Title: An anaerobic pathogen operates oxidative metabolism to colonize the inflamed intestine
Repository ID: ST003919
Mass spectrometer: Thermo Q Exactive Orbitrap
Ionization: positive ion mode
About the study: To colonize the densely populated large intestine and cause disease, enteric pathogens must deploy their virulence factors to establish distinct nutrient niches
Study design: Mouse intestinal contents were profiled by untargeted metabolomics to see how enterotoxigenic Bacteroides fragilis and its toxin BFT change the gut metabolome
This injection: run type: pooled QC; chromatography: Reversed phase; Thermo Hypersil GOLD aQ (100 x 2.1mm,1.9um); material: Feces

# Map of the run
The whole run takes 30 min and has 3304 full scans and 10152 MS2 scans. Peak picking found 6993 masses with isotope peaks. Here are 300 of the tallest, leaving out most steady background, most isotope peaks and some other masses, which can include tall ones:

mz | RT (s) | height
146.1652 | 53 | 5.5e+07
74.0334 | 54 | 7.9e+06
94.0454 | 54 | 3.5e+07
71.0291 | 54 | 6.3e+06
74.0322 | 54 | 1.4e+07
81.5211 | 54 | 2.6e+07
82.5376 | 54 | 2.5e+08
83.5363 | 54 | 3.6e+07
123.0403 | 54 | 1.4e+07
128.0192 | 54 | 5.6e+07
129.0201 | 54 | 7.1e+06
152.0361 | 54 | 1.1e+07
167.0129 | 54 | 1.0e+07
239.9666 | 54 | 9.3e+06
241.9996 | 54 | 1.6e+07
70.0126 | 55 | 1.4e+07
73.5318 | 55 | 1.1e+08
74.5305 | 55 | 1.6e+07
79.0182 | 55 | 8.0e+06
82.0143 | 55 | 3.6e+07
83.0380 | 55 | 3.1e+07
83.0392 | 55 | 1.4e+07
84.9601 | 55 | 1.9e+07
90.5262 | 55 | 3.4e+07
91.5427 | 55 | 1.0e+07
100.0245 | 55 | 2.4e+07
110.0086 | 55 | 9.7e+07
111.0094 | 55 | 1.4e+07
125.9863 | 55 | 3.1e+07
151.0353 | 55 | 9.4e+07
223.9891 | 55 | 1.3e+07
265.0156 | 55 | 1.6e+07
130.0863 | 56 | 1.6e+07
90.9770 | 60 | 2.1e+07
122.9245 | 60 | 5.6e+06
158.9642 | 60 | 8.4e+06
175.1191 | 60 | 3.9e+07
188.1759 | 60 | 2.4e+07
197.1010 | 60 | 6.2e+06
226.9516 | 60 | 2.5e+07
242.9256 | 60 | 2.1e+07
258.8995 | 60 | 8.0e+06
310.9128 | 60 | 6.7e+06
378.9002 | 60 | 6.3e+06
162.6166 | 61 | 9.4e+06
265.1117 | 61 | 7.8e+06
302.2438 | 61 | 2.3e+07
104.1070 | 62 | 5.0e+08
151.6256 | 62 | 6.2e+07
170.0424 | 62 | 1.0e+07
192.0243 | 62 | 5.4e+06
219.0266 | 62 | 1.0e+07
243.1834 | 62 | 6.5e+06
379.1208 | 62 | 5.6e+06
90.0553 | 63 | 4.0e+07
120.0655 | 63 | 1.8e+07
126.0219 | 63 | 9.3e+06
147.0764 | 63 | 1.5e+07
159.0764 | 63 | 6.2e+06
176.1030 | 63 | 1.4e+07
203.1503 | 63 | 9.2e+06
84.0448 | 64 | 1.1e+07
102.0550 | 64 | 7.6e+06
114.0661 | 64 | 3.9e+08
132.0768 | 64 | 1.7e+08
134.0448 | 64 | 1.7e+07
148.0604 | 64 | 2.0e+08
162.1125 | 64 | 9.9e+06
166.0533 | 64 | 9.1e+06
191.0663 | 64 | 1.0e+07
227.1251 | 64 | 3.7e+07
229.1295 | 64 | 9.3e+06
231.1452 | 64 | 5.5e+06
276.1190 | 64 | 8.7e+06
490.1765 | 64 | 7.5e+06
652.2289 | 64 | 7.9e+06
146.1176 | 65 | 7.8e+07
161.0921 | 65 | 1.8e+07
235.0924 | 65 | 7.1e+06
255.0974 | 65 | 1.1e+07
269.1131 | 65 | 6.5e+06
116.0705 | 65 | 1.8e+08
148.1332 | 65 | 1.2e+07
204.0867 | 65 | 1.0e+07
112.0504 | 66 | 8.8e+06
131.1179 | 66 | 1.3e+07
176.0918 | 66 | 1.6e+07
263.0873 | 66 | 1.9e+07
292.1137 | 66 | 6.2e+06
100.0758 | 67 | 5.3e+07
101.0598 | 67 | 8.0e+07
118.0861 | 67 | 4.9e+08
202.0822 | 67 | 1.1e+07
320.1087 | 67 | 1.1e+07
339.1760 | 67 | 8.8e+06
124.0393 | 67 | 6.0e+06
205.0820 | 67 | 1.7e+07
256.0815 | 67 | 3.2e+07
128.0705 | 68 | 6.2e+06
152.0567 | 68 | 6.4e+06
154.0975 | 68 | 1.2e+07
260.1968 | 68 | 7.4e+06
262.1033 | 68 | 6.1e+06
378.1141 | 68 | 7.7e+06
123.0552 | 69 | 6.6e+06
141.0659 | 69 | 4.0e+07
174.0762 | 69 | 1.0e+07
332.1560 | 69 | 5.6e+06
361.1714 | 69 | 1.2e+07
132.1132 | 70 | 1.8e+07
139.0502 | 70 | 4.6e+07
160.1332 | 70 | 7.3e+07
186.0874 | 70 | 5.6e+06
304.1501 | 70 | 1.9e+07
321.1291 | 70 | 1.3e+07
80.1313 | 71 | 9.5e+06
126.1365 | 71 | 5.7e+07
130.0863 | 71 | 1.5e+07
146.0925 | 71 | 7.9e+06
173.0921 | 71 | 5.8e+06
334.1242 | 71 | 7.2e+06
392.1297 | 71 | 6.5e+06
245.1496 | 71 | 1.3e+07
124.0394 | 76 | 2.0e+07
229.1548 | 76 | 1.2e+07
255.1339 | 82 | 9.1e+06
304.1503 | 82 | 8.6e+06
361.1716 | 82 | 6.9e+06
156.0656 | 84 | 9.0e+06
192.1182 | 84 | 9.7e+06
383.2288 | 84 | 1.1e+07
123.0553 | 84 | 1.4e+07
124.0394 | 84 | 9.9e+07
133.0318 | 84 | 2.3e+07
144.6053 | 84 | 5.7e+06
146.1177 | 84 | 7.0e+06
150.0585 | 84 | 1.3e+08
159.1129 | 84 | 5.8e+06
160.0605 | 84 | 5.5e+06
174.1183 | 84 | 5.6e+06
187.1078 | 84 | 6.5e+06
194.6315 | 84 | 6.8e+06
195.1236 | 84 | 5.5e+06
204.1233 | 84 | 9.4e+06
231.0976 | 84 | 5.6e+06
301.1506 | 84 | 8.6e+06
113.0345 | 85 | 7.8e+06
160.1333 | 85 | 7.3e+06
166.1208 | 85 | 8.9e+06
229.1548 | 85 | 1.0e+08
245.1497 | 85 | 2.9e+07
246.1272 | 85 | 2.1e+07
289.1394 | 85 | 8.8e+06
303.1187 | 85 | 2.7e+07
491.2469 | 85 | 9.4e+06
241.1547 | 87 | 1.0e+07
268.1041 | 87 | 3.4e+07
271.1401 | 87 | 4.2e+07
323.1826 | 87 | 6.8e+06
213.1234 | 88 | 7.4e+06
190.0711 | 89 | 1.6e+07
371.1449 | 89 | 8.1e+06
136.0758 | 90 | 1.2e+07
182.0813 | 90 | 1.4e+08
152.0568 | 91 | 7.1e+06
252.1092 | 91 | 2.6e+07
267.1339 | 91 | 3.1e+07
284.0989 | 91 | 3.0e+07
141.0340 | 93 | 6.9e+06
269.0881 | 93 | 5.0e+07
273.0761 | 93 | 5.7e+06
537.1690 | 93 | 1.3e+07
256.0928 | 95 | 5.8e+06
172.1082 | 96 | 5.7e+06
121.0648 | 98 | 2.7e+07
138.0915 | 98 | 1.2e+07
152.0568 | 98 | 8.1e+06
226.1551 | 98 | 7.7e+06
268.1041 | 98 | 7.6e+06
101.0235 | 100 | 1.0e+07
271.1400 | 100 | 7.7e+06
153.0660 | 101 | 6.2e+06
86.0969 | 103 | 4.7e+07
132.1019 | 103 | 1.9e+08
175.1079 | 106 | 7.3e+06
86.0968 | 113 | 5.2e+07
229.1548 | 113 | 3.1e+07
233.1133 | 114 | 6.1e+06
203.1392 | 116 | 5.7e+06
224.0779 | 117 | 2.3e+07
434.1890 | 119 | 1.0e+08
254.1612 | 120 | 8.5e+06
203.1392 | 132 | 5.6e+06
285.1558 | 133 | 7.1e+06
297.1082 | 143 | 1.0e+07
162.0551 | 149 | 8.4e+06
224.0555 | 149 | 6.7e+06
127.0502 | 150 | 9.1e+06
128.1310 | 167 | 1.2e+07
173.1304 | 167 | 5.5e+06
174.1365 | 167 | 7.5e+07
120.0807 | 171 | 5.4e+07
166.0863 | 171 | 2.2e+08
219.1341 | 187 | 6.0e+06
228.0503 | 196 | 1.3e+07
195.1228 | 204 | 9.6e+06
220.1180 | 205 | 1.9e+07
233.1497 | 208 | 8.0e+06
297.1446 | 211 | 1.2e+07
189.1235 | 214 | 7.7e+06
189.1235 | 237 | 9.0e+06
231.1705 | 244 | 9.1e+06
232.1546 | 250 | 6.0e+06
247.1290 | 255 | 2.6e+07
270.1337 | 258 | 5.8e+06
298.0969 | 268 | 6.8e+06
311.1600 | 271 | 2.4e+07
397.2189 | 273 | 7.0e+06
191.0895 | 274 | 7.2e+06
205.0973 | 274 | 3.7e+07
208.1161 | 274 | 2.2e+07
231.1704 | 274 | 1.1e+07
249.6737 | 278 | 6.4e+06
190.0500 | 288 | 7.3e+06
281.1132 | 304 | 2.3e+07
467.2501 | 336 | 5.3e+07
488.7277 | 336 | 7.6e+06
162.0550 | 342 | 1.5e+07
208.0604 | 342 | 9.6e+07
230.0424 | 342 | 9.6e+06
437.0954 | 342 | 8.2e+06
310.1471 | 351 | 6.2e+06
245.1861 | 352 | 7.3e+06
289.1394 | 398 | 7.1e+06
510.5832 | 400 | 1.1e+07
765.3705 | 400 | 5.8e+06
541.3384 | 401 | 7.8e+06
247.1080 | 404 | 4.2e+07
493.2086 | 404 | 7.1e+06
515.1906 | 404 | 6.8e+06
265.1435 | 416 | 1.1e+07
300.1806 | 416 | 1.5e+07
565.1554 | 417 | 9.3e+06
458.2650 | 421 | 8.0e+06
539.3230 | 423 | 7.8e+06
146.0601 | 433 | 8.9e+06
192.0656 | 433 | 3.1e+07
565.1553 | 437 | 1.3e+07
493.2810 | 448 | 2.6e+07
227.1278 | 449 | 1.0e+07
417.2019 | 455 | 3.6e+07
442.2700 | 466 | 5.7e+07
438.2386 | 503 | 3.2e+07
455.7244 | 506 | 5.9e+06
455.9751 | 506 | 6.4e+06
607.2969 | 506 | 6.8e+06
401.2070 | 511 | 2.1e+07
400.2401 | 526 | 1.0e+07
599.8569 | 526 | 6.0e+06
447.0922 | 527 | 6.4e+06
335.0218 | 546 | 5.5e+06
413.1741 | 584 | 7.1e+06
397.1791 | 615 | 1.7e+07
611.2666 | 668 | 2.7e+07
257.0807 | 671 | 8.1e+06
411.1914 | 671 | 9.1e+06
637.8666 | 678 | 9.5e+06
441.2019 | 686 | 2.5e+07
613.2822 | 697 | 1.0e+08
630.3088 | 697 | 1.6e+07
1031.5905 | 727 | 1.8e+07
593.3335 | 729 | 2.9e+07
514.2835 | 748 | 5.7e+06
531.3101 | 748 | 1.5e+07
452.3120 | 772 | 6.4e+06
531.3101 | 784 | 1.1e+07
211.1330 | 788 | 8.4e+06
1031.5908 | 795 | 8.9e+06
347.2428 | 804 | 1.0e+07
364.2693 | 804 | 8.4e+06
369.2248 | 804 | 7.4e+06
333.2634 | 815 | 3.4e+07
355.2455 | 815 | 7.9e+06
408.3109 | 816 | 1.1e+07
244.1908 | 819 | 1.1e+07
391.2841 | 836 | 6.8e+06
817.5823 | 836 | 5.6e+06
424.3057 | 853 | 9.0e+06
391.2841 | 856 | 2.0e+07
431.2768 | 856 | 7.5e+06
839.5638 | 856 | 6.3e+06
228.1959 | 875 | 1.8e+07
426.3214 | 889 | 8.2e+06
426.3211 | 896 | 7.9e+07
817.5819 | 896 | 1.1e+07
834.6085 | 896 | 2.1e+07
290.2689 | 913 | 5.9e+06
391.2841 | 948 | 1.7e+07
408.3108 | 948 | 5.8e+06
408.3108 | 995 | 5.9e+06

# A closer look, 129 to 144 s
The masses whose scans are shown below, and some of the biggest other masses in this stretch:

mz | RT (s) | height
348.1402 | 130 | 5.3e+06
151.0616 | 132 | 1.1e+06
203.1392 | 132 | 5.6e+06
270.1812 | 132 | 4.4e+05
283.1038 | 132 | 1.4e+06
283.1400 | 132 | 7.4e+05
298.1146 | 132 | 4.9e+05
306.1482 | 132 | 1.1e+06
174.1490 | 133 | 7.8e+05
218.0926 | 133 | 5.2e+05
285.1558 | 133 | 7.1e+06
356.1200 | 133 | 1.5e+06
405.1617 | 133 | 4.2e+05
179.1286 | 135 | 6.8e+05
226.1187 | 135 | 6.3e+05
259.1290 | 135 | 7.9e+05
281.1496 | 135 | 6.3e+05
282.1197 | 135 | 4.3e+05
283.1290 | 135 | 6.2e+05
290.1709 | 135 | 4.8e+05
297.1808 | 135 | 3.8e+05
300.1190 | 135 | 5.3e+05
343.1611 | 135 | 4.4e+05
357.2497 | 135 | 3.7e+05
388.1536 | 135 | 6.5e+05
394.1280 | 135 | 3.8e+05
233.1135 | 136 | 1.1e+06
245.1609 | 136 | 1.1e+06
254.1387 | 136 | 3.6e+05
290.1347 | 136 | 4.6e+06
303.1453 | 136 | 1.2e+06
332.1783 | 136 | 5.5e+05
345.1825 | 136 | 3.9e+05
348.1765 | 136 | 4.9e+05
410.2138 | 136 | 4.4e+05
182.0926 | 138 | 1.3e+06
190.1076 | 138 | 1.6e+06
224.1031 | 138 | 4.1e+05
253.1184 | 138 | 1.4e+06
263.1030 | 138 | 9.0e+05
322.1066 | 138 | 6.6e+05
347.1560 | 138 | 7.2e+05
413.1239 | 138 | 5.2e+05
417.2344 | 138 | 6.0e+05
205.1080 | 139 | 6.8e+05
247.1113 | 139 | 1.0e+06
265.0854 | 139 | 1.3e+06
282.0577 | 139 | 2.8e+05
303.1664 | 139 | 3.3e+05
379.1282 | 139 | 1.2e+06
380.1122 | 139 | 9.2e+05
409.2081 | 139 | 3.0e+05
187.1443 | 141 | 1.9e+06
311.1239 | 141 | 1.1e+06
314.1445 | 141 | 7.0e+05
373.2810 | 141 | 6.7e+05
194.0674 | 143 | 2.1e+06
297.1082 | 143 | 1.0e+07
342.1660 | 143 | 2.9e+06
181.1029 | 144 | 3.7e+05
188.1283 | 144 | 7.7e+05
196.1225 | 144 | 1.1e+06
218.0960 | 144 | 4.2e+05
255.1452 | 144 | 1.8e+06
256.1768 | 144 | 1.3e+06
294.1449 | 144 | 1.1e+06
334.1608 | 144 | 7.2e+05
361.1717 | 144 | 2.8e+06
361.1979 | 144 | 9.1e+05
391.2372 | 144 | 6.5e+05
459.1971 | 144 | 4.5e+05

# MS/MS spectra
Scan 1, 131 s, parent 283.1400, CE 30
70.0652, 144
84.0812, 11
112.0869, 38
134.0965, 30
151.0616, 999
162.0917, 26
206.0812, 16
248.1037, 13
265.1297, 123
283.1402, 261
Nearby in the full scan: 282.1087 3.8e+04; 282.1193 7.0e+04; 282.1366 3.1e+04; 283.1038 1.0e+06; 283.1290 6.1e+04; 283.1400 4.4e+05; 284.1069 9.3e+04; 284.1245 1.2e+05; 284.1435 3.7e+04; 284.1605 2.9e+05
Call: Ion C12H19N4O4+, likely [M+H]+ of C12H18N4O4; structure open. Estimated probability 0.71. The spectrum may be mixed.
Annotated peaks: 283.1402 C12H19N4O4+ precursor; 265.1297 C12H17N4O3+; 151.0616 C6H7N4O+; 70.0652 C4H8N+

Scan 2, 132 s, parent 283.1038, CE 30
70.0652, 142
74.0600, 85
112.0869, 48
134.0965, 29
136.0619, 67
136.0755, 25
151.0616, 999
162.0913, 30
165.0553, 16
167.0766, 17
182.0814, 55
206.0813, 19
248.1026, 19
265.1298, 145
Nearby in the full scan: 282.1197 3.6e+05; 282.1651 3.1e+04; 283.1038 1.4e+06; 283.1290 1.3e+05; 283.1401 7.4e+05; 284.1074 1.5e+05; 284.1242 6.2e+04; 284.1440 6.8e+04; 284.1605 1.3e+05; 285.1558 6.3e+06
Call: Ion C11H15N4O5+, likely [M+H]+ of C11H14N4O5; structure open. Estimated probability 0.84.
Annotated peaks: 182.0814 C9H12NO3+; 151.0616 C6H7N4O+; 112.0869 C5H10N3+; 74.0600 C3H8NO+; 70.0652 C4H8N+

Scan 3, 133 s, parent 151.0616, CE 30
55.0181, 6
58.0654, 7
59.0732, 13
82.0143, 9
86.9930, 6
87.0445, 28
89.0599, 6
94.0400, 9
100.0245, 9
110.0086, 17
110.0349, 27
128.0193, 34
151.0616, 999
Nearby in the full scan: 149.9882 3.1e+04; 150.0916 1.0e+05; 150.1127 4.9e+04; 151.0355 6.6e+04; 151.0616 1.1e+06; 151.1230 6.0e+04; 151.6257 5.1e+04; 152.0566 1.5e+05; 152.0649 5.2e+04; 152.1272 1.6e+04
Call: Tentative composition C6H7N4O+. This spectrum alone may not be enough to confirm it.

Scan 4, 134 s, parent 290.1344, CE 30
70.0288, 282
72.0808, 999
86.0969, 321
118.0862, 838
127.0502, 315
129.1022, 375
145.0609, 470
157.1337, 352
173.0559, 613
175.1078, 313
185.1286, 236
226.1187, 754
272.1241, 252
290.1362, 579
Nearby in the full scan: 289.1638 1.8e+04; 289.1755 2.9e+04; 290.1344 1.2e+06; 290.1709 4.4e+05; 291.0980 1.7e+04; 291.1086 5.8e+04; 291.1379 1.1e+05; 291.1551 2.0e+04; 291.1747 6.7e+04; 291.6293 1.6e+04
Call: Ion C11H20N3O6+, likely [M+H]+ of C11H19N3O6; structure open. Estimated probability 0.98.
Possible structures for C11H19N3O6 [M+H]+ (probability): 0.14 Asp-Gly-Val, CC(C)C(NC(=O)CNC(=O)C(N)CC(=O)O)C(=O)O; 0.04 CC(C)C(NC(=O)CNC(=O)CC(N)C(=O)O)C(=O)O (in silico); 0.82 something else
Annotated peaks: 290.1362 C11H20N3O6+ precursor; 272.1241 C11H18N3O5+; 226.1187 C10H16N3O3+; 185.1286 C9H17N2O2+; 175.1078 C7H15N2O3+; 173.0559 C6H9N2O4+; 157.1337 C8H17N2O+; 145.0609 C5H9N2O3+; 129.1022 C6H13N2O+; 127.0502 C5H7N2O2+; 118.0862 C5H12NO2+; 86.0969 C5H12N+; 72.0808 C4H10N+; 70.0288 C3H4NO+

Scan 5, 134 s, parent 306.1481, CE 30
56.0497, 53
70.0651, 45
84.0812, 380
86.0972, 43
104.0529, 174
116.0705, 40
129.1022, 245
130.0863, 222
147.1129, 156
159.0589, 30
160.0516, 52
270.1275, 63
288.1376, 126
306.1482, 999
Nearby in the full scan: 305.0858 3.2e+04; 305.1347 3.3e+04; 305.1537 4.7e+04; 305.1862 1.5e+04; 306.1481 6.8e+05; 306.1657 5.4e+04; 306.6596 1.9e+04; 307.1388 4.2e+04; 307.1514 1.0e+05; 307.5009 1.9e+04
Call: Ion C12H24N3O4S+, likely [M+H]+ of C12H23N3O4S; structure open. Estimated probability 0.96.
Possible structures for C12H23N3O4S [M+H]+ (probability): 0.20 CSCCC(NC=O)C(=O)NC(CCCCN)C(=O)O (in silico); 0.80 something else
Annotated peaks: 306.1482 C12H24N3O4S+ precursor; 288.1376 C12H22N3O3S+; 270.1275 C12H20N3O2S+; 160.0516 C8H6N3O+; 159.0589 C6H11N2OS+; 147.1129 C6H15N2O2+; 130.0863 C6H12NO2+; 129.1022 C6H13N2O+; 116.0705 C5H10NO2+; 104.0529 C4H10NS+; 86.0972 C5H12N+; 84.0812 C5H10N+; 70.0651 C4H8N+; 56.0497 C3H6N+

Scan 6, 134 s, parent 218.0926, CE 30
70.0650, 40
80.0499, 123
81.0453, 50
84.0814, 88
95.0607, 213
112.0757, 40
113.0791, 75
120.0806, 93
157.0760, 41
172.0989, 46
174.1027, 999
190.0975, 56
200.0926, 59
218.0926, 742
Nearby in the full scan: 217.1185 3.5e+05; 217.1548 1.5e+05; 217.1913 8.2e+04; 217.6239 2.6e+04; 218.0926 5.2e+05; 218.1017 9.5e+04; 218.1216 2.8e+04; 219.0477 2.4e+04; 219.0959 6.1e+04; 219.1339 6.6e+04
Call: Ion C11H12N3O2+, likely [M+H]+ of C11H11N3O2; structure open. Estimated probability 0.94.
Annotated peaks: 218.0926 C11H12N3O2+ precursor; 190.0975 C10H12N3O+; 174.1027 C10H12N3+; 157.0760 C10H9N2+; 120.0806 C8H10N+; 95.0607 C5H7N2+; 81.0453 C4H5N2+; 80.0499 C5H6N+; 70.0650 C4H8N+

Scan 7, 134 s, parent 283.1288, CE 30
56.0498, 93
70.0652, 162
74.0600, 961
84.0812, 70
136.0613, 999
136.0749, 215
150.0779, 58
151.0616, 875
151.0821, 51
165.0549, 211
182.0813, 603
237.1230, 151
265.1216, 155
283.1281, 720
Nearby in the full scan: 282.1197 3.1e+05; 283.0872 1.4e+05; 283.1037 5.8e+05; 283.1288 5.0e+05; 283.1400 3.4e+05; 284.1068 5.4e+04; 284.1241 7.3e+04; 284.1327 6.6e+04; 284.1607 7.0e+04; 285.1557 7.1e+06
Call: [M+H]+ of C13H18N2O5; a weak lead is Thr-Tyr, CC(O)C(N)C(=O)NC(Cc1ccc(O)cc1)C(=O)O or something close to it. Estimated probability 0.70. The spectrum may be mixed.
Annotated peaks: 283.1281 C13H19N2O5+ precursor; 237.1230 C12H17N2O3+; 182.0813 C9H12NO3+; 165.0549 C9H9O3+; 136.0749 C8H10NO+; 136.0613 C4H10NO4+; 84.0812 C5H10N+; 74.0600 C3H8NO+; 70.0652 C4H8N+; 56.0498 C3H6N+

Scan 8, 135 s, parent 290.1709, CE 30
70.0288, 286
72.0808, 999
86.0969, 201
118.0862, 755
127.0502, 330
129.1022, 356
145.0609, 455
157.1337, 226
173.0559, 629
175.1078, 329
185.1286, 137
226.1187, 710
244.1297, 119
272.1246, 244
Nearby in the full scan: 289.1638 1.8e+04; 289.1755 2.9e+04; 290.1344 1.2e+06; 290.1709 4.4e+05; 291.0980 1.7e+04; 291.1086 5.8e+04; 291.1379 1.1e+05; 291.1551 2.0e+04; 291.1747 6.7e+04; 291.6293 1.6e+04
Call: Ion C12H24N3O5+, likely [M+H]+ of C12H23N3O5; structure open. Estimated probability 0.99.
Annotated peaks: 244.1297 C10H18N3O4+; 226.1187 C10H16N3O3+; 185.1286 C9H17N2O2+; 175.1078 C7H15N2O3+; 173.0559 C6H9N2O4+; 157.1337 C8H17N2O+; 145.0609 C5H9N2O3+; 129.1022 C6H13N2O+; 127.0502 C5H7N2O2+; 118.0862 C5H12NO2+; 86.0969 C5H12N+; 72.0808 C4H10N+; 70.0288 C3H4NO+

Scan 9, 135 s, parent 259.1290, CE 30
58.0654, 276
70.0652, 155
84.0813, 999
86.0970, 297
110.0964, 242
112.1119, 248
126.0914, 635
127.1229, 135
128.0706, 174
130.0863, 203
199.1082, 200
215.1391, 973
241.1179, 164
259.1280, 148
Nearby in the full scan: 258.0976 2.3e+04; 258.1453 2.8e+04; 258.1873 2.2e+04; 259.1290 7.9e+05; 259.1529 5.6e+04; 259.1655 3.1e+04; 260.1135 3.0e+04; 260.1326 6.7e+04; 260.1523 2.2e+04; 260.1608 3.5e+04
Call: Ion C11H19N2O5+, likely [M+H]+ of C11H18N2O5; structure open. Estimated probability 0.94.
Annotated peaks: 259.1280 C11H19N2O5+ precursor; 241.1179 C11H17N2O4+; 215.1391 C10H19N2O3+; 199.1082 C9H15N2O3+; 130.0863 C6H12NO2+; 128.0706 C6H10NO2+; 127.1229 C7H15N2+; 126.0914 C7H12NO+; 112.1119 C7H14N+; 110.0964 C7H12N+; 86.0970 C5H12N+; 84.0813 C5H10N+; 70.0652 C4H8N+; 58.0654 C3H8N+

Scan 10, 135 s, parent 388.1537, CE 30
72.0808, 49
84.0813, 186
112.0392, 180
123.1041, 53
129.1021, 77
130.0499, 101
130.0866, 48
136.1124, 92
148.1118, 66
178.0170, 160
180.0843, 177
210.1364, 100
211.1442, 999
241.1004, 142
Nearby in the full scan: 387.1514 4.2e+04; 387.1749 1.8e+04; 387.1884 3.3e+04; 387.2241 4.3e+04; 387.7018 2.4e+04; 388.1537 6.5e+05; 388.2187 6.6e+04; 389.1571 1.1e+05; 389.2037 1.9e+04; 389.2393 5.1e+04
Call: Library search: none. Candidate ion formulas, none certain: C16H26N3O6S+, score 0.60. The first would be C16H25N3O6S as [M+H]+. If C16H26N3O6S+: peaks explained: 241.1004 C11H17N2O2S+, 211.1442 C11H19N2O2+, 180.0843 C10H14NS+, 178.0170 C5H8NO4S+, 148.1118 C10H14N+, 136.1124 C9H14N+, 130.0866 C6H12NO2+, 130.0499 C5H8NO3+, 129.1021 C6H13N2O+, 112.0392 C5H6NO2+, 84.0813 C5H10N+, 72.0808 C4H10N+.

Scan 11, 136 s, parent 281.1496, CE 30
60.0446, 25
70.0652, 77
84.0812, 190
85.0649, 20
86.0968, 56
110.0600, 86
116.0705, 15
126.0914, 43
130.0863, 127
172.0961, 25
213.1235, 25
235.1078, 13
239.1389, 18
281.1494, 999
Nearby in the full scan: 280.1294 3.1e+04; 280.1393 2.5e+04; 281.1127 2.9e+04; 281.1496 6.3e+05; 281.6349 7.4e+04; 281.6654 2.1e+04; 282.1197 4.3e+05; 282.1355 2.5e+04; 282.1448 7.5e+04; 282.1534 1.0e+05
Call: Ion formula C14H21N2O4+; adduct and structure open. Estimated probability 0.99. Likely class: Carboxylic acids and derivatives.
Annotated peaks: 281.1494 C14H21N2O4+ precursor; 239.1389 C12H19N2O3+; 235.1078 C12H15N2O3+; 213.1235 C10H17N2O3+; 172.0961 C8H14NO3+; 130.0863 C6H12NO2+; 126.0914 C7H12NO+; 116.0705 C5H10NO2+; 110.0600 C6H8NO+; 86.0968 C5H12N+; 85.0649 C5H9O+; 84.0812 C5H10N+; 70.0652 C4H8N+; 60.0446 C2H6NO+

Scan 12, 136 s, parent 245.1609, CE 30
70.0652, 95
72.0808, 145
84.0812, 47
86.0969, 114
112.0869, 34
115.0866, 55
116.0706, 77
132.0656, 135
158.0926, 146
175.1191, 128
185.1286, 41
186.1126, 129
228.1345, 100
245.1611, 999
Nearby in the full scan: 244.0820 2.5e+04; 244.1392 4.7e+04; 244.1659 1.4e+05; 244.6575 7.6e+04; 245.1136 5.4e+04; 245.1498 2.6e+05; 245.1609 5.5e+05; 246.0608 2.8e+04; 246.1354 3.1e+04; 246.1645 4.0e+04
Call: Ion C10H21N4O3+, likely [M+H]+ of C10H20N4O3; structure open. Estimated probability 0.83.
Annotated peaks: 245.1611 C10H21N4O3+ precursor; 228.1345 C10H18N3O3+; 186.1126 C9H16NO3+; 185.1286 C9H17N2O2+; 175.1191 C6H15N4O2+; 158.0926 C6H12N3O2+; 132.0656 C5H10NO3+; 116.0706 C5H10NO2+; 115.0866 C5H11N2O+; 112.0869 C5H10N3+; 86.0969 C5H12N+; 84.0812 C5H10N+; 72.0808 C4H10N+; 70.0652 C4H8N+

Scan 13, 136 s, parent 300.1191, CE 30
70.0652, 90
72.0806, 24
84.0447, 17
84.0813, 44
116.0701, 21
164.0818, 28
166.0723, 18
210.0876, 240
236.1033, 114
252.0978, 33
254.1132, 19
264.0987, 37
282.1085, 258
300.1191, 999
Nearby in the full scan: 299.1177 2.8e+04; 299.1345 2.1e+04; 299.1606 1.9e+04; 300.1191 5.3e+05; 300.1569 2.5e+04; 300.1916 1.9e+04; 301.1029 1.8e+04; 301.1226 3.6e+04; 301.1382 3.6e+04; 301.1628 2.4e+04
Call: Ion C12H18N3O6+, likely [M+H]+ of C12H17N3O6; structure open. Estimated probability 0.93.
Annotated peaks: 300.1191 C12H18N3O6+ precursor; 282.1085 C12H16N3O5+; 264.0987 C12H14N3O4+; 254.1132 C11H16N3O4+; 252.0978 C11H14N3O4+; 236.1033 C11H14N3O3+; 210.0876 C9H12N3O3+; 164.0818 C8H10N3O+; 116.0701 C5H10NO2+; 84.0813 C5H10N+; 84.0447 C4H6NO+; 72.0806 C4H10N+; 70.0652 C4H8N+

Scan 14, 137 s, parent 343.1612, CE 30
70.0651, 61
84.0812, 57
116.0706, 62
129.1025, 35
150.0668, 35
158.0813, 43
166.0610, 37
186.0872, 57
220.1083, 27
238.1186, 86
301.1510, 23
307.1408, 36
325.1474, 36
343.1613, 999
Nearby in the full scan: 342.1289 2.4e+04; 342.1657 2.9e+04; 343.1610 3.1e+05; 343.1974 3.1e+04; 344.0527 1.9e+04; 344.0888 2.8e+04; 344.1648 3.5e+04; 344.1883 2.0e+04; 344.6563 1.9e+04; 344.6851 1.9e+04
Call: Ion C14H23N4O6+, likely [M+H]+ of C14H22N4O6; structure open. Estimated probability 0.82. Likely class: Carboxylic acids and derivatives.
Annotated peaks: 343.1613 C14H23N4O6+ precursor; 307.1408 C14H19N4O4+; 301.1510 C12H21N4O5+; 238.1186 C11H16N3O3+; 220.1083 C11H14N3O2+; 186.0872 C7H12N3O3+; 166.0610 C7H8N3O2+; 158.0813 C7H12NO3+; 150.0668 C7H8N3O+; 129.1025 C6H13N2O+; 116.0706 C5H10NO2+; 84.0812 C5H10N+; 70.0651 C4H8N+

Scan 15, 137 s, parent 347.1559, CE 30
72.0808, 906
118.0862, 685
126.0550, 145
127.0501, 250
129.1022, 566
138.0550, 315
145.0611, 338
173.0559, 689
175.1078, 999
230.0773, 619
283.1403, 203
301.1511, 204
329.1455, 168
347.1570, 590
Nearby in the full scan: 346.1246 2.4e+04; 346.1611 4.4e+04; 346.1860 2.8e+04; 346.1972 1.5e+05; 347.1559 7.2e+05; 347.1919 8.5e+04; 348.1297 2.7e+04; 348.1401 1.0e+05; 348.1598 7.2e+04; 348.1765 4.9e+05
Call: Ion C13H23N4O7+, likely [M+H]+ of C13H22N4O7; structure open. Estimated probability 0.98.
Possible structures for C13H22N4O7 [M+H]+ (probability): 0.17 CC(C)C(NC(=O)CNC(=O)C(CC(=O)O)NC(=O)CN)C(=O)O (in silico); 0.83 something else
Annotated peaks: 347.1570 C13H23N4O7+ precursor; 329.1455 C13H21N4O6+; 301.1511 C12H21N4O5+; 283.1403 C12H19N4O4+; 230.0773 C8H12N3O5+; 175.1078 C7H15N2O3+; 173.0559 C6H9N2O4+; 145.0611 C5H9N2O3+; 138.0550 C7H8NO2+; 129.1022 C6H13N2O+; 127.0501 C5H7N2O2+; 126.0550 C6H8NO2+; 118.0862 C5H12NO2+; 72.0808 C4H10N+

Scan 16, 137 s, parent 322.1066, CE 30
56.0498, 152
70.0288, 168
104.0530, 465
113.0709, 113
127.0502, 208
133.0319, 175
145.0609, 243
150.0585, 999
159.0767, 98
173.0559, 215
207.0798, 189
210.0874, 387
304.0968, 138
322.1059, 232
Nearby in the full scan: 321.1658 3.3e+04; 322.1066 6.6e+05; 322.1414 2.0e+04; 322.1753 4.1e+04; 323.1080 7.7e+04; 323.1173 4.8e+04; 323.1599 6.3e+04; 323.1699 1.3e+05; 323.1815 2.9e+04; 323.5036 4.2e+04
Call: [M+H]+ of C11H19N3O6S; a weak lead is Asp-Gly-Met, CSCCC(NC(=O)CNC(=O)C(N)CC(=O)O)C(=O)O or something close to it. Estimated probability 0.51.
Possible structures for C11H19N3O6S [M+H]+ (probability): 0.11 Asp-Gly-Met, CSCCC(NC(=O)CNC(=O)C(N)CC(=O)O)C(=O)O; 0.89 something else
Annotated peaks: 322.1059 C11H20N3O6S+ precursor; 304.0968 C11H18N3O5S+; 210.0874 C9H12N3O3+; 207.0798 C7H15N2O3S+; 173.0559 C6H9N2O4+; 159.0767 C6H11N2O3+; 150.0585 C5H12NO2S+; 145.0609 C5H9N2O3+; 133.0319 C5H9O2S+; 127.0502 C5H7N2O2+; 113.0709 C5H9N2O+; 104.0530 C4H10NS+; 70.0288 C3H4NO+; 56.0498 C3H6N+

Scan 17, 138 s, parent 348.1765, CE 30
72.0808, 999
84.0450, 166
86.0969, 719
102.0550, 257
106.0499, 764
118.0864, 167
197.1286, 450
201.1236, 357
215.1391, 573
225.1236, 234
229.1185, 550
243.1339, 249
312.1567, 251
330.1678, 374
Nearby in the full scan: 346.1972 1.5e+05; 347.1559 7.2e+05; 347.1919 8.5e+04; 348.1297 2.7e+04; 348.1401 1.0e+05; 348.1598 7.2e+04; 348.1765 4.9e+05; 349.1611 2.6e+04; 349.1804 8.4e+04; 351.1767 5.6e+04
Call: Ion C14H26N3O7+, likely [M+H]+ of C14H25N3O7; structure open. Estimated probability 1.00.
Annotated peaks: 312.1567 C14H22N3O5+; 243.1339 C11H19N2O4+; 229.1185 C10H17N2O4+; 225.1236 C11H17N2O3+; 215.1391 C10H19N2O3+; 201.1236 C9H17N2O3+; 197.1286 C10H17N2O2+; 118.0864 C5H12NO2+; 106.0499 C3H8NO3+; 102.0550 C4H8NO2+; 86.0969 C5H12N+; 84.0450 C4H6NO+; 72.0808 C4H10N+

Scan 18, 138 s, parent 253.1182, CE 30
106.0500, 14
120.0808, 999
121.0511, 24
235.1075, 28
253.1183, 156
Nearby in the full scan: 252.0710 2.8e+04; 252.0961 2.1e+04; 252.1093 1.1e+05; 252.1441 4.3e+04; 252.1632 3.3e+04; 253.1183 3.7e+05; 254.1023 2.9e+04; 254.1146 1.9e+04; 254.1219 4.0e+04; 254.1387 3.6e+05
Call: Likely H-Phe-Ser-OH, NC(Cc1ccccc1)C(=O)NC(CO)C(=O)O or a close isomer (C12H16N2O4, [M+H]+). Estimated probability 0.79.
Annotated peaks: 253.1183 C12H17N2O4+ precursor; 120.0808 C8H10N+

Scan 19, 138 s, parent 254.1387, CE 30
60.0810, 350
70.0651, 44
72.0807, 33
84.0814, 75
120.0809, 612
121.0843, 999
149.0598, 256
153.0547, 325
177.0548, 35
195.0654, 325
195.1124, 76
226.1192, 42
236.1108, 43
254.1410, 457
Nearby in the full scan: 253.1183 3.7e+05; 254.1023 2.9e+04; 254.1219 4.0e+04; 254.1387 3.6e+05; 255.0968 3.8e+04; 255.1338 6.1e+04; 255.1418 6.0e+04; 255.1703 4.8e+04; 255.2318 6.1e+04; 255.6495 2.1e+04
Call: Tentative composition C13H20NO4+. This spectrum alone may not be enough to confirm it. Estimated probability 0.77.
Annotated peaks: 254.1410 C13H20NO4+ precursor; 195.0654 C10H11O4+; 153.0547 C8H9O3+; 149.0598 C9H9O2+; 120.0809 C8H10N+; 84.0814 C5H10N+; 70.0651 C4H8N+; 60.0810 C3H10N+

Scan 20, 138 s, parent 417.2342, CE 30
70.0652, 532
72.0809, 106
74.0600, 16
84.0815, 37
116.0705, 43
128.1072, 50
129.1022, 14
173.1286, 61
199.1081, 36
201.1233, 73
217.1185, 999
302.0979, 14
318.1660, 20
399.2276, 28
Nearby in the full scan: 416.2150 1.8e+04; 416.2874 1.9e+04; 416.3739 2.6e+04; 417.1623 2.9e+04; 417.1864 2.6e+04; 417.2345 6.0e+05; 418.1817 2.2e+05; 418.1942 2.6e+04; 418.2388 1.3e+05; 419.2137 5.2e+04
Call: Ion C18H33N4O7+, likely [M+H]+ of C18H32N4O7; structure open. Estimated probability 0.99. Likely class: Polypeptides.
Possible structures for C18H32N4O7 [M+H]+ (probability): 0.15 CC(C)C(N)C(=O)NC(C(=O)N1CCCC1C(=O)NC(C(=O)O)C(C)O)C(C)O (in silico); 0.85 something else
Annotated peaks: 217.1185 C9H17N2O4+; 201.1233 C9H17N2O3+; 173.1286 C8H17N2O2+; 128.1072 C7H14NO+; 116.0705 C5H10NO2+; 72.0809 C4H10N+; 70.0652 C4H8N+

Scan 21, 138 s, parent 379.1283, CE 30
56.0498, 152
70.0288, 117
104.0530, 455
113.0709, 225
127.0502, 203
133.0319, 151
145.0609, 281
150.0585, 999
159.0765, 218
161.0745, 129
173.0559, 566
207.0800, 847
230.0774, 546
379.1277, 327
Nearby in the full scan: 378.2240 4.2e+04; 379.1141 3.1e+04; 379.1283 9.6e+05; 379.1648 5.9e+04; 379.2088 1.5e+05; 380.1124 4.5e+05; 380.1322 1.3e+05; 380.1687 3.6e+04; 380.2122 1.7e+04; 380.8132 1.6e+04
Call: Ion C13H23N4O7S+, likely [M+H]+ of C13H22N4O7S; structure open. Estimated probability 0.98.
Annotated peaks: 379.1277 C13H23N4O7S+ precursor; 230.0774 C8H12N3O5+; 207.0800 C7H15N2O3S+; 173.0559 C6H9N2O4+; 161.0745 C6H13N2OS+; 159.0765 C6H11N2O3+; 150.0585 C5H12NO2S+; 145.0609 C5H9N2O3+; 133.0319 C5H9O2S+; 127.0502 C5H7N2O2+; 113.0709 C5H9N2O+; 104.0530 C4H10NS+; 70.0288 C3H4NO+; 56.0498 C3H6N+

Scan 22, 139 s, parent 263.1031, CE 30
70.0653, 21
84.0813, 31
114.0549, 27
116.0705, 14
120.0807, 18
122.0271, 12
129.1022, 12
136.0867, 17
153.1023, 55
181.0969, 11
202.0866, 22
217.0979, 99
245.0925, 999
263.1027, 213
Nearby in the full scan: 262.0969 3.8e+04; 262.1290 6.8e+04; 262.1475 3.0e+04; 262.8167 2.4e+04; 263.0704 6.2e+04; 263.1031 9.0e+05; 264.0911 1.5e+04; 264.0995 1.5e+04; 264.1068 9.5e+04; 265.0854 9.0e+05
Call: Ion C13H15N2O4+; neutral C13H14N2O4, RDBE 8; structure open.
Annotated peaks: 263.1027 C13H15N2O4+ precursor; 245.0925 C13H13N2O3+; 217.0979 C12H13N2O2+

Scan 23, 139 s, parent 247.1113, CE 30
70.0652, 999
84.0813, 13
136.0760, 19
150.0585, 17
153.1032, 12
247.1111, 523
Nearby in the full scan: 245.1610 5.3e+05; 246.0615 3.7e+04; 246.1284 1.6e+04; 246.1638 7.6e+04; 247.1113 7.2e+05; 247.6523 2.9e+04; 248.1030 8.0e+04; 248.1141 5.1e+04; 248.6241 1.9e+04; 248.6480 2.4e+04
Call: Ion formula C10H19N2O3S+; adduct and structure open. Estimated probability 0.99. Likely class: Carboxylic acids and derivatives.
Annotated peaks: 247.1111 C10H19N2O3S+ precursor; 70.0652 C4H8N+

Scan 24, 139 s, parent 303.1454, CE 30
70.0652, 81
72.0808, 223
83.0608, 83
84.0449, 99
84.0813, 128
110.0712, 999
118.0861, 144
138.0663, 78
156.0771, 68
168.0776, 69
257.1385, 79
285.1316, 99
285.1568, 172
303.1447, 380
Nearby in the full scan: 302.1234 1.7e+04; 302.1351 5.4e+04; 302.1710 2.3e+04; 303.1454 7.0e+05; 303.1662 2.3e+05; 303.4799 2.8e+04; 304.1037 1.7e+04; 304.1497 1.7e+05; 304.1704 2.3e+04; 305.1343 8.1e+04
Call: Ion C15H19N4O3+, likely [M+H]+ of C15H18N4O3; structure open. Estimated probability 0.85. Likely class: Carboxylic acids and derivatives.
Possible structures for C15H18N4O3 [M+H]+ (probability): 0.16 Histidinyl-Phenylalanine, NC(Cc1cnc[nH]1)C(=O)NC(Cc1ccccc1)C(=O)O; 0.06 Phe-his, NC(Cc1ccccc1)C(=O)NC(Cc1cnc[nH]1)C(=O)O; 0.78 something else
Annotated peaks: 303.1447 C15H19N4O3+ precursor; 168.0776 C7H10N3O2+; 156.0771 C6H10N3O2+; 138.0663 C6H8N3O+; 118.0861 C5H12NO2+; 110.0712 C5H8N3+; 84.0813 C5H10N+; 84.0449 C4H6NO+; 83.0608 C4H7N2+; 72.0808 C4H10N+; 70.0652 C4H8N+

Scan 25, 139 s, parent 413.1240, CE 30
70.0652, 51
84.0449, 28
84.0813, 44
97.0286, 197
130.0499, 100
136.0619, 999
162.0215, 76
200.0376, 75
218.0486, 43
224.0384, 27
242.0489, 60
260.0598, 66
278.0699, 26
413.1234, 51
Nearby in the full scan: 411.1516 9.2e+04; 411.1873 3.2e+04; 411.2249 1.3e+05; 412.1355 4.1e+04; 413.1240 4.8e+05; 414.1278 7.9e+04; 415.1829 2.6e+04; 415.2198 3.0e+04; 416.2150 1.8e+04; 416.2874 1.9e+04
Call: Ion C15H21N6O6S+, likely [M+H]+ of C15H20N6O6S; structure open. Estimated probability 0.98. Likely class: 5'-deoxyribonucleosides.
Possible structures for C15H20N6O6S [M+H]+ (probability): 0.22 CC(=O)NC(CSCC1OC(n2cnc3c(N)ncnc32)C(O)C1O)C(=O)O (in silico); 0.78 something else
Annotated peaks: 413.1234 C15H21N6O6S+ precursor; 242.0489 C10H12NO4S+; 218.0486 C8H12NO4S+; 200.0376 C8H10NO3S+; 136.0619 C5H6N5+; 130.0499 C5H8NO3+; 97.0286 C5H5O2+; 84.0813 C5H10N+; 70.0652 C4H8N+

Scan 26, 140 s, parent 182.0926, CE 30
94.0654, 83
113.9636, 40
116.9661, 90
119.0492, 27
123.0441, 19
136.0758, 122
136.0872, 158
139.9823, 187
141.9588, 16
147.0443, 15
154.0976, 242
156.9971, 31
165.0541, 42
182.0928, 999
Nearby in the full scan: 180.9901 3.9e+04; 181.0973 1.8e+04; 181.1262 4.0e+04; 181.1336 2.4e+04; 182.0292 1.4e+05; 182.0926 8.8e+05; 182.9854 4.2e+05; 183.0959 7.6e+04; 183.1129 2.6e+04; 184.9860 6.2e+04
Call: Ion C8H12N3O2+, likely [M+H]+ of C8H11N3O2; structure open.

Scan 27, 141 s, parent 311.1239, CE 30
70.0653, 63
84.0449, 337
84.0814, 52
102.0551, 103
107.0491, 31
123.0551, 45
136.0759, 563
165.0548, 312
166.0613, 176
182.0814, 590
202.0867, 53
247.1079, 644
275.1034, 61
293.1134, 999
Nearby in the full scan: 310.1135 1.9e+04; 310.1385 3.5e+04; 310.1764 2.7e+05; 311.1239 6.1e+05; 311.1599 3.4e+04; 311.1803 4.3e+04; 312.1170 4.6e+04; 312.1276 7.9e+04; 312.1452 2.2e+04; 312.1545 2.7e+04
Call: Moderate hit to alpha-Glutamyl-Tyrosine, OC(=O)CCC(N)C(O)=NC(Cc1ccc(O)cc1)C(=O)O; C14H18N2O6 as [M+H]+. The formula is firmer than the structure.
Annotated peaks: 293.1134 C14H17N2O5+; 247.1079 C13H15N2O3+; 202.0867 C12H12NO2+; 182.0814 C9H12NO3+; 165.0548 C9H9O3+; 136.0759 C8H10NO+; 102.0551 C4H8NO2+; 84.0449 C4H6NO+

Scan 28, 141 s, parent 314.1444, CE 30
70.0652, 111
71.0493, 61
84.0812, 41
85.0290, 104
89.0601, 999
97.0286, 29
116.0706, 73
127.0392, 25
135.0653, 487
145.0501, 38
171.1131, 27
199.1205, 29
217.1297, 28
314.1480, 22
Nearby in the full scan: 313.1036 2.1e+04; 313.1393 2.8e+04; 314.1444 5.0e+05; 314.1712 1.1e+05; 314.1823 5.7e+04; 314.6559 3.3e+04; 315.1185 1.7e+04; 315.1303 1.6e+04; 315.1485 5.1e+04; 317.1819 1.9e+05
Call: Ion formula C11H24NO9+; adduct and structure open. Estimated probability 1.00.
Annotated peaks: 314.1480 C11H24NO9+ precursor; 135.0653 C5H11O4+; 89.0601 C4H9O2+; 85.0290 C4H5O2+; 71.0493 C4H7O+

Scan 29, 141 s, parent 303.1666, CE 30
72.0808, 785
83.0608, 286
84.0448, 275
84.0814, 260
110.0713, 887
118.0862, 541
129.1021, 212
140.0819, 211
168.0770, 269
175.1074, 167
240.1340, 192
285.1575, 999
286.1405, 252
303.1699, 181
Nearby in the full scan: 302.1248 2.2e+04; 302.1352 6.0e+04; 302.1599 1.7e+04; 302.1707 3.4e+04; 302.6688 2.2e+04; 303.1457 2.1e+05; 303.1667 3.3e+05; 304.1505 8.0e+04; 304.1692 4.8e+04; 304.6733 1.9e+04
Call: Ion C12H23N4O5+, likely [M+H]+ of C12H22N4O5; structure open. Estimated probability 0.99.
Possible structures for C12H22N4O5 [M+H]+ (probability): 0.48 Gln-Gly-Val, CC(C)C(NC(=O)CNC(=O)C(N)CCC(N)=O)C(=O)O; 0.52 something else
Annotated peaks: 303.1699 C12H23N4O5+ precursor; 286.1405 C12H20N3O5+; 240.1340 C11H18N3O3+; 175.1074 C7H15N2O3+; 168.0770 C7H10N3O2+; 140.0819 C6H10N3O+; 129.1021 C6H13N2O+; 118.0862 C5H12NO2+; 110.0713 C5H8N3+; 84.0814 C5H10N+; 84.0448 C4H6NO+; 83.0608 C4H7N2+; 72.0808 C4H10N+

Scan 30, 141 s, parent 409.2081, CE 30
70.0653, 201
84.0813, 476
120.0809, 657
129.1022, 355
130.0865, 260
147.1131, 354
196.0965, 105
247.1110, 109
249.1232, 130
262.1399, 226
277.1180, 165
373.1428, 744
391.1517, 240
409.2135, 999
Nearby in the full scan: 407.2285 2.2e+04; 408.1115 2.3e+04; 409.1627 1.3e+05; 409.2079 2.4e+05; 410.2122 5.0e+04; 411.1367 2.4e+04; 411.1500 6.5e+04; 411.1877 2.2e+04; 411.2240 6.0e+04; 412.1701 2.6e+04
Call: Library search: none. Formula: undetermined. Low-mass fragments fit 147.1131 C6H15N2O2+, 130.0865 C6H12NO2+, 129.1022 C6H13N2O+, 120.0809 C8H10N+, 84.0813 C5H10N+, 70.0653 C4H8N+. Possible markers: 120.0809 (phenylalanine immonium), 84.0813 (lysine or pipecolate immonium), 70.0653 (proline immonium).

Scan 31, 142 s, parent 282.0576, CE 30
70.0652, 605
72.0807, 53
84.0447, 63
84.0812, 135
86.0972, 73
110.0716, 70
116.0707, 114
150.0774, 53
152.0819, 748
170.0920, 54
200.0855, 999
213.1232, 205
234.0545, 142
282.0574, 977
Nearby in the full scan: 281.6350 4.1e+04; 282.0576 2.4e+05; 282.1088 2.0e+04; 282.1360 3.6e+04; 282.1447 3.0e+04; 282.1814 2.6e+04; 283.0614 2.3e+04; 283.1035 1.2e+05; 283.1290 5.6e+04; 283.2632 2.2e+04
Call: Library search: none. Candidate ion formulas, none certain: C8H16N3O4S2+, score 0.76. The first would be C8H15N3O4S2 as [M+H]+. If C8H16N3O4S2+: fragments: 234.0545 C7H12N3O4S+, 200.0855 C8H14N3OS+, 170.0920 C7H12N3O2+, 152.0819 C7H10N3O+, 116.0707 C5H10NO2+, 110.0716 C5H8N3+, 86.0972 C5H12N+, 84.0812 C5H10N+, 84.0447 C4H6NO+, 72.0807 C4H10N+, 70.0652 C4H8N+. Losses from the precursor: CH4S to 234.0545.

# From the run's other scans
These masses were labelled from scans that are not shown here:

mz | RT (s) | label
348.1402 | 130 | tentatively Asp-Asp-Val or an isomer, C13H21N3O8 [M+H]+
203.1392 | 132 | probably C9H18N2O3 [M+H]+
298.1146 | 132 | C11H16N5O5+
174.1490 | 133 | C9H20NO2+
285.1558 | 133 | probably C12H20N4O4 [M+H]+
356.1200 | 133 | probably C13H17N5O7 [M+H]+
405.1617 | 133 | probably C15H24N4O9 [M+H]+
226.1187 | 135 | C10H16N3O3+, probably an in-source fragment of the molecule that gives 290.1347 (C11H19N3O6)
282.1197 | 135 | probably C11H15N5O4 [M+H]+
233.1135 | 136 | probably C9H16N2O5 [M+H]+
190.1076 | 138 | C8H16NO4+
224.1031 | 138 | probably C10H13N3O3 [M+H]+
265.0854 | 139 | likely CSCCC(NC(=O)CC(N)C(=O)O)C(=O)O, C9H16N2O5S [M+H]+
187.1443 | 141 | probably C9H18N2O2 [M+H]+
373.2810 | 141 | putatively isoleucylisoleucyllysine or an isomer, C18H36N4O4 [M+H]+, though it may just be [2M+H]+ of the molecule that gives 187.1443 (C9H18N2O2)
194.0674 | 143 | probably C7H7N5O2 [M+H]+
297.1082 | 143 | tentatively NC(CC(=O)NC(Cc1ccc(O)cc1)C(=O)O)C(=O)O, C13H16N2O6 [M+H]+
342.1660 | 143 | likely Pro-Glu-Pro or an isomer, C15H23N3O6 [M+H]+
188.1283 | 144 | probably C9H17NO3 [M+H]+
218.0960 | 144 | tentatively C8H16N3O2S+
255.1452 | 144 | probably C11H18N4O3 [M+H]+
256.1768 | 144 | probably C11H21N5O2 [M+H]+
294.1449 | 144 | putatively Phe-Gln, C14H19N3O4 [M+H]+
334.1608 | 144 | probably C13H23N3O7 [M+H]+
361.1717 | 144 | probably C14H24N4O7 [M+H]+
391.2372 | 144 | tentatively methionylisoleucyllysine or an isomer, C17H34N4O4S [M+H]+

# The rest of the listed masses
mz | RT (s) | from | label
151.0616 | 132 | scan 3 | tentatively C6H7N4O+
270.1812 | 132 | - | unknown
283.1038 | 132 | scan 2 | probably C11H14N4O5 [M+H]+
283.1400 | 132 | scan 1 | probably C12H18N4O4 [M+H]+ (the spectrum may be mixed)
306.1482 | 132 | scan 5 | probably C12H23N3O4S [M+H]+
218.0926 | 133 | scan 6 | probably C11H11N3O2 [M+H]+
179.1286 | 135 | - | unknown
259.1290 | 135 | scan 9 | probably C11H18N2O5 [M+H]+
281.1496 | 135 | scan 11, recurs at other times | C14H21N2O4+ (perhaps background, or a peak's tail)
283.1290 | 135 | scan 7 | tentatively Thr-Tyr or an isomer, C13H18N2O5 [M+H]+ (the spectrum may be mixed)
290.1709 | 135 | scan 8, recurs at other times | probably C12H23N3O5 [M+H]+ (perhaps background, or a peak's tail)
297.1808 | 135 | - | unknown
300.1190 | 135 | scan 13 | probably C12H17N3O6 [M+H]+
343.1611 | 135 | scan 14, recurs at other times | probably C14H22N4O6 [M+H]+ (perhaps background, or a peak's tail)
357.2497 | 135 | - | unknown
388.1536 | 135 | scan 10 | unknown
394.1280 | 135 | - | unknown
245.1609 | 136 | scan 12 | probably C10H20N4O3 [M+H]+
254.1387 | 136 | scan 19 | tentatively C13H20NO4+
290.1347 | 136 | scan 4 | probably C11H19N3O6 [M+H]+
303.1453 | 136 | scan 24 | probably C15H18N4O3 [M+H]+
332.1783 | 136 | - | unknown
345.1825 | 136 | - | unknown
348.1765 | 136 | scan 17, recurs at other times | probably C14H25N3O7 [M+H]+ (perhaps background, or a peak's tail)
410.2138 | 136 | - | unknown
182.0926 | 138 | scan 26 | probably C8H11N3O2 [M+H]+
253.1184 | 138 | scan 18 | likely H-Phe-Ser-OH or an isomer, C12H16N2O4 [M+H]+
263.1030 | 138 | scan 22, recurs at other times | C13H15N2O4+ (perhaps background, or a peak's tail)
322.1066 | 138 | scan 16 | tentatively Asp-Gly-Met or an isomer, C11H19N3O6S [M+H]+
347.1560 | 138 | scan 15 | probably C13H22N4O7 [M+H]+
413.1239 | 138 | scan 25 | probably C15H20N6O6S [M+H]+
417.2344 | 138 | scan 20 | probably C18H32N4O7 [M+H]+
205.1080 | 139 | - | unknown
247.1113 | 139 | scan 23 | C10H19N2O3S+
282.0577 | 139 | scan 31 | unknown
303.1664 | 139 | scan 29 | probably C12H22N4O5 [M+H]+
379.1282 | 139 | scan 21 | probably C13H22N4O7S [M+H]+
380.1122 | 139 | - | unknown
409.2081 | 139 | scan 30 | unknown
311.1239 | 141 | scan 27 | tentatively alpha-Glutamyl-Tyrosine or an isomer, C14H18N2O6 [M+H]+
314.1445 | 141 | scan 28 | C11H24NO9+
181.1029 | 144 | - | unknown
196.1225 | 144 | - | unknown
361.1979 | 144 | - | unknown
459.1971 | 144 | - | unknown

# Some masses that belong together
- At 136 s, 2 masses probably come from one molecule, C11H19N3O6: 290.1347 [M+H]+ and 226.1187 fragment.